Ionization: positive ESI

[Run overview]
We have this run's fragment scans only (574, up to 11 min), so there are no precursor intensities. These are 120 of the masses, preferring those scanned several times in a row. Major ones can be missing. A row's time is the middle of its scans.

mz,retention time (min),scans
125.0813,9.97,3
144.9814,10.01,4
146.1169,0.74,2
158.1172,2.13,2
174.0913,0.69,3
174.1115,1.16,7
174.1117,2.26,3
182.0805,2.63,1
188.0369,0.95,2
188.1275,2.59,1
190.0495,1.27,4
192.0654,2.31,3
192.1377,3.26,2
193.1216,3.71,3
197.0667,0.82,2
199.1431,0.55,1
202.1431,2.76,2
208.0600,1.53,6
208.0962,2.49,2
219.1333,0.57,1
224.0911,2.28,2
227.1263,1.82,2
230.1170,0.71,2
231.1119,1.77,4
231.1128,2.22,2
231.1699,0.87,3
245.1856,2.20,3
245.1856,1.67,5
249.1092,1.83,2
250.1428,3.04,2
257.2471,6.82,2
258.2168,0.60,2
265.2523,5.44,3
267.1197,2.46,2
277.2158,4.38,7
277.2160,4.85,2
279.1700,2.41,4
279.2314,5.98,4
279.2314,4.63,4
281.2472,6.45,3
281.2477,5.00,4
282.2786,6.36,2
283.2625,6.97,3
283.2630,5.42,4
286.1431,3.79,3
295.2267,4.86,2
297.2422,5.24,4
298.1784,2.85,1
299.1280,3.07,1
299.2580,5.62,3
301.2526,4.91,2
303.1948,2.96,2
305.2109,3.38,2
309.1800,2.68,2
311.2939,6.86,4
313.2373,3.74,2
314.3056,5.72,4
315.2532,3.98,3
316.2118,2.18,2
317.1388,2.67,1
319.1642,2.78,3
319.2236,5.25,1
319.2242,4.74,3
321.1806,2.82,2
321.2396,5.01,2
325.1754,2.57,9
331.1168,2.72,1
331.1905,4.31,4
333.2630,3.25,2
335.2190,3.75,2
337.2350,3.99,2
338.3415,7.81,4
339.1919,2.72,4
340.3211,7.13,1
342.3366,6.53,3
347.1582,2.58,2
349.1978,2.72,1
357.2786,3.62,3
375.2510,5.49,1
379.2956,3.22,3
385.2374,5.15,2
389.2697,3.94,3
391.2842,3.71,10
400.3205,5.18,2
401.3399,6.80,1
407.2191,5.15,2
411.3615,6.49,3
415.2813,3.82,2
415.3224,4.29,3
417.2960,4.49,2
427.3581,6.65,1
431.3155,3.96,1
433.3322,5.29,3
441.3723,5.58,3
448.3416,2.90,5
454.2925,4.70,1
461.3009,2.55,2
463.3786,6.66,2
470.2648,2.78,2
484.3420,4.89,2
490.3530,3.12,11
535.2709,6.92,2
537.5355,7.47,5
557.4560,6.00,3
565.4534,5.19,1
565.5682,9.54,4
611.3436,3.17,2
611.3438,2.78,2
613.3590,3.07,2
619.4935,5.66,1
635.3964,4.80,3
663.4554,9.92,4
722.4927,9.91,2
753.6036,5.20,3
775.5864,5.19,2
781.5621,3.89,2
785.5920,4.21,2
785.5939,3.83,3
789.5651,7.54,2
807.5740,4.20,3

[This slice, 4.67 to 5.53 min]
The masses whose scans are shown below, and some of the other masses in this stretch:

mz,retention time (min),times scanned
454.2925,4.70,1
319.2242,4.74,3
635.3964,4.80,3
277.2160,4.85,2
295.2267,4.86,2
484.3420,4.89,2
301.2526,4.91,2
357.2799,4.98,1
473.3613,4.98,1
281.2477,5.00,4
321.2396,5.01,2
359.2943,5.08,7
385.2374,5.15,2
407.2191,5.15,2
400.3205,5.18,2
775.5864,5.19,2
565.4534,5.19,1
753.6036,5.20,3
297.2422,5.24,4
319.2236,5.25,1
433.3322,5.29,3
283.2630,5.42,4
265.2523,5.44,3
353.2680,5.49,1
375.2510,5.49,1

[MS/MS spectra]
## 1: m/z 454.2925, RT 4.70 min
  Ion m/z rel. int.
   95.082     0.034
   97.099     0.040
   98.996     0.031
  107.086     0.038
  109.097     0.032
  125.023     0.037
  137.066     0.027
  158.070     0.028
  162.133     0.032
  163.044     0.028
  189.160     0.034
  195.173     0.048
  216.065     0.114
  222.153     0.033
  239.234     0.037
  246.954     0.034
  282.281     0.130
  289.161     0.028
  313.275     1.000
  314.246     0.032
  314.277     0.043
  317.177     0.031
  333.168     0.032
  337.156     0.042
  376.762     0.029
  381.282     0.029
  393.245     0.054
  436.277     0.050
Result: Fragments are those of a lysophosphatidylethanolamine. Mass fits LPE 16:0, C21H44NO7P, as [M+H]+.
Assigned peaks:
  313.275 C19H37O3+

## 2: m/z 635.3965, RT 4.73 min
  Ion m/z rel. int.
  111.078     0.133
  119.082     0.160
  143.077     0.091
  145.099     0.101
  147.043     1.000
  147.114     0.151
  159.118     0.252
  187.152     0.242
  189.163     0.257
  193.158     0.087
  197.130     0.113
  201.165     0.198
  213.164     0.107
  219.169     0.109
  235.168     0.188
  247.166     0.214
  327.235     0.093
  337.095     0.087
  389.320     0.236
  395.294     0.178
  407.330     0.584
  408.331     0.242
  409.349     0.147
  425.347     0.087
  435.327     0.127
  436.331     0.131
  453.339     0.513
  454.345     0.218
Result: C39H55O7+; most likely C39H54O7 as [M+H]+. No structure assigned. (p = 0.92).
Assigned peaks:
  147.043 C9H7O2+
  159.118 C12H15+
  189.163 C14H21+
  193.158 C13H21O+
  201.165 C15H21+
  213.164 C16H21+
  235.168 C15H23O2+
  389.320 C29H41+
  395.294 C27H39O2+
  407.330 C29H43O+
  435.327 C30H43O2+
  436.331 C30H44O2+•
Possible structures for C39H54O7 [M+H]+ (probability):
  0.07 3-O-Coumaroylarjunolic acid, CC1(C)CCC2(C(=O)O)CCC3(C)C(=CCC4C5(C)CC(O)C(OC(=O)C=Cc6ccc(O)cc6)C(C)(CO)C5CCC43C)C2C1
  0.05 3-O-trans-p-coumaroyltormentic acid, CC1CCC2(C(=O)O)CCC3(C)C(=CCC4C5(C)CC(O)C(OC(=O)C=Cc6ccc(O)cc6)C(C)(C)C5CCC43C)C2C1(C)O
  0.04 3-O-Coumaroylasiatic acid, CC1CCC2(C(=O)O)CCC3(C)C(=CCC4C5(C)CC(O)C(OC(=O)C=Cc6ccc(O)cc6)C(C)(CO)C5CCC43C)C2C1C
  0.04 CC1(C)CCC2(C(=O)O)CCC3(C)C(=CCC4C5(C)CC(O)C(O)C(C)(COC(=O)C=Cc6ccc(O)cc6)C5CCC43C)C2C1
  0.80 not listed

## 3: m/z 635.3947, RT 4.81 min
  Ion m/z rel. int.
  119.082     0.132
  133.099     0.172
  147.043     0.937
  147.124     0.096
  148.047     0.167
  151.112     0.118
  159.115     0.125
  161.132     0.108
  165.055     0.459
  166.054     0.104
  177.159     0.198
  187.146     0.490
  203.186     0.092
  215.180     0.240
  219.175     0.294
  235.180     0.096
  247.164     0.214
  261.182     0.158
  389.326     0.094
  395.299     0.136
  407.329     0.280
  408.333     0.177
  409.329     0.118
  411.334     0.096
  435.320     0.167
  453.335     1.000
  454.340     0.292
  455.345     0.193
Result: Low-mass fragments fit 161.132 C12H17+, 151.112 C10H15O+, 147.124 C5H15N4O+.

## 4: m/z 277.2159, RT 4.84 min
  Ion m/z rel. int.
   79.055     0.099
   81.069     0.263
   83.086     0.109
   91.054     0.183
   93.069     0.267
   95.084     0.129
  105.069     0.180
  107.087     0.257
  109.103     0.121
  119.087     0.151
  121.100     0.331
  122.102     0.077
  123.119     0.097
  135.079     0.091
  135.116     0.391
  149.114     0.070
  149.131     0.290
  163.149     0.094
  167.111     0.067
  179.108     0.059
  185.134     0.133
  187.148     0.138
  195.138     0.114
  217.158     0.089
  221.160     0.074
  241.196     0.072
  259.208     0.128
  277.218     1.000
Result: Ion formula C18H29O2+; adduct and structure open. (p = 1.00). Likely class: Fatty Acyls.
Assigned peaks:
  79.055 C6H7+
  81.069 C6H9+
  83.086 C6H11+
  91.054 C7H7+
  93.069 C7H9+
  105.069 C8H9+
  121.100 C9H13+
  135.116 C10H15+
  149.131 C11H17+
  187.148 C14H19+
  195.138 C12H19O2+
  217.158 C15H21O+
  241.196 C18H25+
  277.218 C18H29O2+ precursor

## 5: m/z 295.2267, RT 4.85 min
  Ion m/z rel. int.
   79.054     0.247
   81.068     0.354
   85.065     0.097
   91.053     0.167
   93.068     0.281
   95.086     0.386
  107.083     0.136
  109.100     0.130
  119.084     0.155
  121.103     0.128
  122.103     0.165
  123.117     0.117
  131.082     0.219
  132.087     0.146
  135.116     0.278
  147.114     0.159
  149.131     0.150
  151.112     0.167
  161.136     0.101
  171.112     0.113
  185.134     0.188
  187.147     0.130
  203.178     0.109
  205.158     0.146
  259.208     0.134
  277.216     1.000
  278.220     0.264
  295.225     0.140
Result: Ion formula C18H31O3+; adduct and structure open.

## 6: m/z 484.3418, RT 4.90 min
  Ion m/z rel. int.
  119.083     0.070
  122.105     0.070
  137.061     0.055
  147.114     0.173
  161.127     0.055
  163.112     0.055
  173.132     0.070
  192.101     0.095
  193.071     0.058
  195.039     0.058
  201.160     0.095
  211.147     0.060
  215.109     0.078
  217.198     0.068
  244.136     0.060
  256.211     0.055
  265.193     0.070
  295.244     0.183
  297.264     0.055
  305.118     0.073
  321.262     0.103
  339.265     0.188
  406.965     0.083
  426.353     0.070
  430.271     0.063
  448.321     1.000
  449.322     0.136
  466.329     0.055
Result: Ion formula C30H46NO4+; adduct and structure open. (p = 0.92). Likely class: Steroids and steroid derivatives.
Assigned peaks:
  163.112 C11H15O+
  173.132 C13H17+
  192.101 C11H14NO2+
  211.147 C16H19+
  265.193 C20H25+
  448.321 C30H42NO2+
  466.329 C30H44NO3+
Possible structures for C30H45NO4 [M+H]+ (probability):
  0.23 CC(CCC(=O)Nc1ccccc1)C1CCC2C3C(O)CC4CC(O)CCC4(C)C3CC(O)C12C
  0.77 not listed

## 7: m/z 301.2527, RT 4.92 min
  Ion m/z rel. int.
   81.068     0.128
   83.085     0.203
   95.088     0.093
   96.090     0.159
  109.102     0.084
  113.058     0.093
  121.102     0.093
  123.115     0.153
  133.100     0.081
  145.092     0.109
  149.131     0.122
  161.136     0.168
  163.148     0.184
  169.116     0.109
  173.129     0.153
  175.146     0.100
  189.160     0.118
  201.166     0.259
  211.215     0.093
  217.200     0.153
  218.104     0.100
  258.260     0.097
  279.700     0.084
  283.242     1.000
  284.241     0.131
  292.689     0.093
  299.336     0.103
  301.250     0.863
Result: Ion formula C21H33O+; adduct and structure open.

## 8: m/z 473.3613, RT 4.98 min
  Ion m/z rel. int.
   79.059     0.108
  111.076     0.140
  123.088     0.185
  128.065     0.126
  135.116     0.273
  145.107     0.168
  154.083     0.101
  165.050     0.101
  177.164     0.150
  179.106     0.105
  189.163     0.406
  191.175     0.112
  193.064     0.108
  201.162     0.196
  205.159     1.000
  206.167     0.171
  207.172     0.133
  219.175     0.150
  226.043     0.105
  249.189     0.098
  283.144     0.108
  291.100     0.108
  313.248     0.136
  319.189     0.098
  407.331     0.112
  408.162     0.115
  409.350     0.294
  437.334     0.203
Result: Ion formula C30H49O4+; adduct and structure open. (p = 0.97).
Assigned peaks:
  135.116 C10H15+
  177.164 C13H21+
  179.106 C11H15O2+
  189.163 C14H21+
  193.064 C14H9O+
  205.159 C14H21O+
  206.167 C14H22O+•
  219.175 C15H23O+
  319.189 C19H27O4+
  407.331 C29H43O+
Possible structures for C30H48O4 [M+H]+ (probability):
  0.09 Echinocystic acid, CC1(C)CCC2(C(=O)O)C(O)CC3(C)C(=CCC4C5(C)CCC(O)C(C)(C)C5CCC43C)C2C1
  0.05 Pomolic acid, CC1CCC2(C(=O)O)CCC3(C)C(=CCC4C5(C)CCC(O)C(C)(C)C5CCC43C)C2C1(C)O
  0.04 Corosolic acid, CC1CCC2(C(=O)O)CCC3(C)C(=CCC4C5(C)CC(O)C(O)C(C)(C)C5CCC43C)C2C1C
  0.82 not listed

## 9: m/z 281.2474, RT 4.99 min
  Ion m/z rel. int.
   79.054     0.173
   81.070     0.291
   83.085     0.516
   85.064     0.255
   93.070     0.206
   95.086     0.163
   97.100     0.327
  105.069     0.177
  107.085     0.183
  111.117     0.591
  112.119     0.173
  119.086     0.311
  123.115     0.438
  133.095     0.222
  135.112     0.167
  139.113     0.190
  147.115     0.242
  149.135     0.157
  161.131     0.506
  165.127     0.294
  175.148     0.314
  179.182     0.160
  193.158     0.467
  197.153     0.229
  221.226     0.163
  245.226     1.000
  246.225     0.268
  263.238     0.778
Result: Ion formula C18H33O2+; adduct and structure open. (p = 1.00). Likely class: Fatty Acyls.
Assigned peaks:
  79.054 C6H7+
  81.070 C6H9+
  83.085 C6H11+
  85.064 C5H9O+
  93.070 C7H9+
  95.086 C7H11+
  97.100 C7H13+
  105.069 C8H9+
  107.085 C8H11+
  111.117 C8H15+
  119.086 C9H11+
  139.113 C9H15O+
  165.127 C11H17O+
  193.158 C13H21O+
  197.153 C12H21O2+
  221.226 C16H29+
  245.226 C18H29+
  263.238 C18H31O+

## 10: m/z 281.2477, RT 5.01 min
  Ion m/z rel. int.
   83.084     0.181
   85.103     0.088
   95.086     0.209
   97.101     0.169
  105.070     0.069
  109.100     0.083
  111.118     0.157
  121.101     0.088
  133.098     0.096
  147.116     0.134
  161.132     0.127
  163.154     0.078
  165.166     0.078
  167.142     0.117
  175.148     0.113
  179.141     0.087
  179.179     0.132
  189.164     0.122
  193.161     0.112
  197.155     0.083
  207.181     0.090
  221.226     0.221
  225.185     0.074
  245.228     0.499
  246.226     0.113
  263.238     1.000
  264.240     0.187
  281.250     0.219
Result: Ion formula C18H33O2+; adduct and structure open. (p = 1.00).
Assigned peaks:
  83.084 C6H11+
  95.086 C7H11+
  97.101 C7H13+
  105.070 C8H9+
  111.118 C8H15+
  121.101 C9H13+
  147.116 C11H15+
  167.142 C11H19O+
  179.179 C13H23+
  221.226 C16H29+
  225.185 C14H25O2+
  263.238 C18H31O+
  281.250 C18H33O2+ precursor

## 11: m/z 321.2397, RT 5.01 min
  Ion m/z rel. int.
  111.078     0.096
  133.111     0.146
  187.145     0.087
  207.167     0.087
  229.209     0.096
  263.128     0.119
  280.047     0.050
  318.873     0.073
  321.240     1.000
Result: Ion formula probably C18H34NaO3+. Another ion of the same compound would help confirm this.

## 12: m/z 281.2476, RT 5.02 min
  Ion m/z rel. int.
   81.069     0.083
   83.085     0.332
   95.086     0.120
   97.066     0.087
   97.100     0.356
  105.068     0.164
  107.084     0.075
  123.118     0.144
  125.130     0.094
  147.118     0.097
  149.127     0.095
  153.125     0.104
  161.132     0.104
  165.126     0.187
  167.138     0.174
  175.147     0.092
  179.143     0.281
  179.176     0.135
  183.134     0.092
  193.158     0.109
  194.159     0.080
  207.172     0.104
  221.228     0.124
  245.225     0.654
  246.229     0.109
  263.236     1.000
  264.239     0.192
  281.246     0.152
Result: Ion formula C18H33O2+; adduct and structure open. (p = 1.00). Likely class: Fatty Acyls.
Assigned peaks:
  81.069 C6H9+
  83.085 C6H11+
  95.086 C7H11+
  97.100 C7H13+
  123.118 C9H15+
  147.118 C11H15+
  165.126 C11H17O+
  179.143 C12H19O+
  193.158 C13H21O+
  245.225 C18H29+
  263.236 C18H31O+
  281.246 C18H33O2+ precursor

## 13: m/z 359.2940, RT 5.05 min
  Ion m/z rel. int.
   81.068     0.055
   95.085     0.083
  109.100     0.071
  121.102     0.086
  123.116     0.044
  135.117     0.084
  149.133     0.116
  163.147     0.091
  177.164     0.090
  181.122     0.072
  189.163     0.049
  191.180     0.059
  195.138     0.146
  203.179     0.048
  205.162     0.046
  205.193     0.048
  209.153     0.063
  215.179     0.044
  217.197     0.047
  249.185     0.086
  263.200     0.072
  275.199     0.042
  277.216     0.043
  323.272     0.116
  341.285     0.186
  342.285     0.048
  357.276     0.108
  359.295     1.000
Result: Ion formula C24H39O2+; adduct and structure open. (p = 1.00). Likely class: Steroids and steroid derivatives.
Assigned peaks:
  95.085 C7H11+
  121.102 C9H13+
  123.116 C9H15+
  135.117 C10H15+
  149.133 C11H17+
  163.147 C12H19+
  177.164 C13H21+
  181.122 C11H17O2+
  189.163 C14H21+
  191.180 C14H23+
  195.138 C12H19O2+
  203.179 C15H23+
  209.153 C13H21O2+
  215.179 C16H23+
  249.185 C16H25O2+
  263.200 C17H27O2+
  275.199 C18H27O2+
  277.216 C18H29O2+
  323.272 C24H35+
  341.285 C24H37O+
  359.295 C24H39O2+ precursor

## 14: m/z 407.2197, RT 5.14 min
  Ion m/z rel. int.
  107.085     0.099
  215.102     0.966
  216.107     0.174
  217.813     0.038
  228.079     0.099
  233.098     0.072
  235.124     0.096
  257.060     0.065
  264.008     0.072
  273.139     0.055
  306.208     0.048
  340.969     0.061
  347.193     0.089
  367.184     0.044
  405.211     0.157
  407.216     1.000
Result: Ion formula probably C24H32NaO4+. Much of the strong signal is not assigned to this ion.

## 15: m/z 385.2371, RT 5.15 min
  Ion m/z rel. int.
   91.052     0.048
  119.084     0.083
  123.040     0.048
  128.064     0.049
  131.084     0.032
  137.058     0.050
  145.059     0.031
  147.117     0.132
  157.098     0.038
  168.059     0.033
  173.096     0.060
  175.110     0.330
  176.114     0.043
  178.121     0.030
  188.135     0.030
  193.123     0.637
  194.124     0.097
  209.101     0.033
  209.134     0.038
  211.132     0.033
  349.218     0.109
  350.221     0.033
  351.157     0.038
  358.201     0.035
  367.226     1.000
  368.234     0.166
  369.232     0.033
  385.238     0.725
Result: Ion formula probably C24H33O4+. This scan alone may not settle the call. (p = 0.86).
Assigned peaks:
  147.117 C11H15+
  173.096 C12H13O+
  193.123 C12H17O2+
  349.218 C24H29O2+
  367.226 C24H31O3+
  368.234 C24H32O3+•
  385.238 C24H33O4+ precursor

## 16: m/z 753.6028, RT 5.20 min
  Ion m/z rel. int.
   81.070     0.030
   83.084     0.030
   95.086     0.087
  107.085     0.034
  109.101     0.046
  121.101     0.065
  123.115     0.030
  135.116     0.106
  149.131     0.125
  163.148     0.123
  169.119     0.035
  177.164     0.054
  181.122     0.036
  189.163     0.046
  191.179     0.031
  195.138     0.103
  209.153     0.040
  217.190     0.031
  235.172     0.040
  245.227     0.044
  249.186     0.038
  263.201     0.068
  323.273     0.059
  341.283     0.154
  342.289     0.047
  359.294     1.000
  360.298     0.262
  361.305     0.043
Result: Ion formula C48H81O6+; adduct and structure open. (p = 1.00). Likely class: Steroids and steroid derivatives.
Assigned peaks:
  95.086 C7H11+
  109.101 C8H13+
  121.101 C9H13+
  135.116 C10H15+
  163.148 C12H19+
  177.164 C13H21+
  189.163 C14H21+
  195.138 C12H19O2+
  245.227 C18H29+
  263.201 C17H27O2+
  323.273 C24H35+
  341.283 C24H37O+
  359.294 C24H39O2+

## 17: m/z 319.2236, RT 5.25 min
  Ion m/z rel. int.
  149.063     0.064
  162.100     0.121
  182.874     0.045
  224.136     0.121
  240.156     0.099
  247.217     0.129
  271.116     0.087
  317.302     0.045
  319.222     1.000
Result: Ion formula C18H32NaO3+; adduct and structure open. Another ion of the same compound would help confirm this.

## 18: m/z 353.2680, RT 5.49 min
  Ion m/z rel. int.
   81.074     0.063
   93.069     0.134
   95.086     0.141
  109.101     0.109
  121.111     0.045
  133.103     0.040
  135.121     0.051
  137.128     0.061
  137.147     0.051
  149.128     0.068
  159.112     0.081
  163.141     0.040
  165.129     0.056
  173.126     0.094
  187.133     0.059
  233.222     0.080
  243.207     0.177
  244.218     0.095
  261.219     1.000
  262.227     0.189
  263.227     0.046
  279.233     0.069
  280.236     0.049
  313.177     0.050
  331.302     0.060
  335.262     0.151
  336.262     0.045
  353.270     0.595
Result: C21H37O4+; most likely C21H36O4 as [M+H]+. No structure assigned.

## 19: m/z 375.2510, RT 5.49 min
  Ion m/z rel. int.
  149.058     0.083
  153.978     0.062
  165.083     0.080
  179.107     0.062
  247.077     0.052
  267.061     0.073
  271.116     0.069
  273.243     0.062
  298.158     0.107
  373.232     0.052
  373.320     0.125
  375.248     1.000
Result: Elutes with scan 18, and the two masses fit one molecule, C21H36O4, as [M+H]+ there and [M+Na]+ here. So this ion is probably C21H36NaO4+.

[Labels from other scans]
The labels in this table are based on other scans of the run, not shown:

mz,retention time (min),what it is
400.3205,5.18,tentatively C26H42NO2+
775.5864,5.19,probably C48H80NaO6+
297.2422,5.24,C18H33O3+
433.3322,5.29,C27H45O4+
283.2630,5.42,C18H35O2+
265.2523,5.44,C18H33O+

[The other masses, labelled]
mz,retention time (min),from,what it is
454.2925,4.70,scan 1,"LPE 16:0, C21H44NO7P [M+H]+"
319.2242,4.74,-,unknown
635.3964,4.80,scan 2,probably C39H54O7 [M+H]+
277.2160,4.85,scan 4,C18H29O2+
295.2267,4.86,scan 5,probably C18H31O3+
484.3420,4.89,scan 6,C30H46NO4+
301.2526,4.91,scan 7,probably C21H33O+
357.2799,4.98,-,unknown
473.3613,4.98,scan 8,C30H49O4+
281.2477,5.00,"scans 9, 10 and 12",C18H33O2+
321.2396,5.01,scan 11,tentatively C18H34NaO3+
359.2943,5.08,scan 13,C24H39O2+
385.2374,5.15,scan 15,tentatively C24H33O4+
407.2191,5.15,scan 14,tentatively C24H32NaO4+ (the spectrum may be mixed)
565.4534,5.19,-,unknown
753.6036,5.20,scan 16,C48H81O6+
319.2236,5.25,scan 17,probably C18H32NaO3+
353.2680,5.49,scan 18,probably C21H36O4 [M+H]+
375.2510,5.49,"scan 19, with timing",probably [M+Na]+ of the molecule that gives 353.2680 (C21H36O4)

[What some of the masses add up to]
- At 5.49 min, 2 masses probably come from one molecule, C21H36O4: 353.2680 [M+H]+ and 375.2510 [M+Na]+.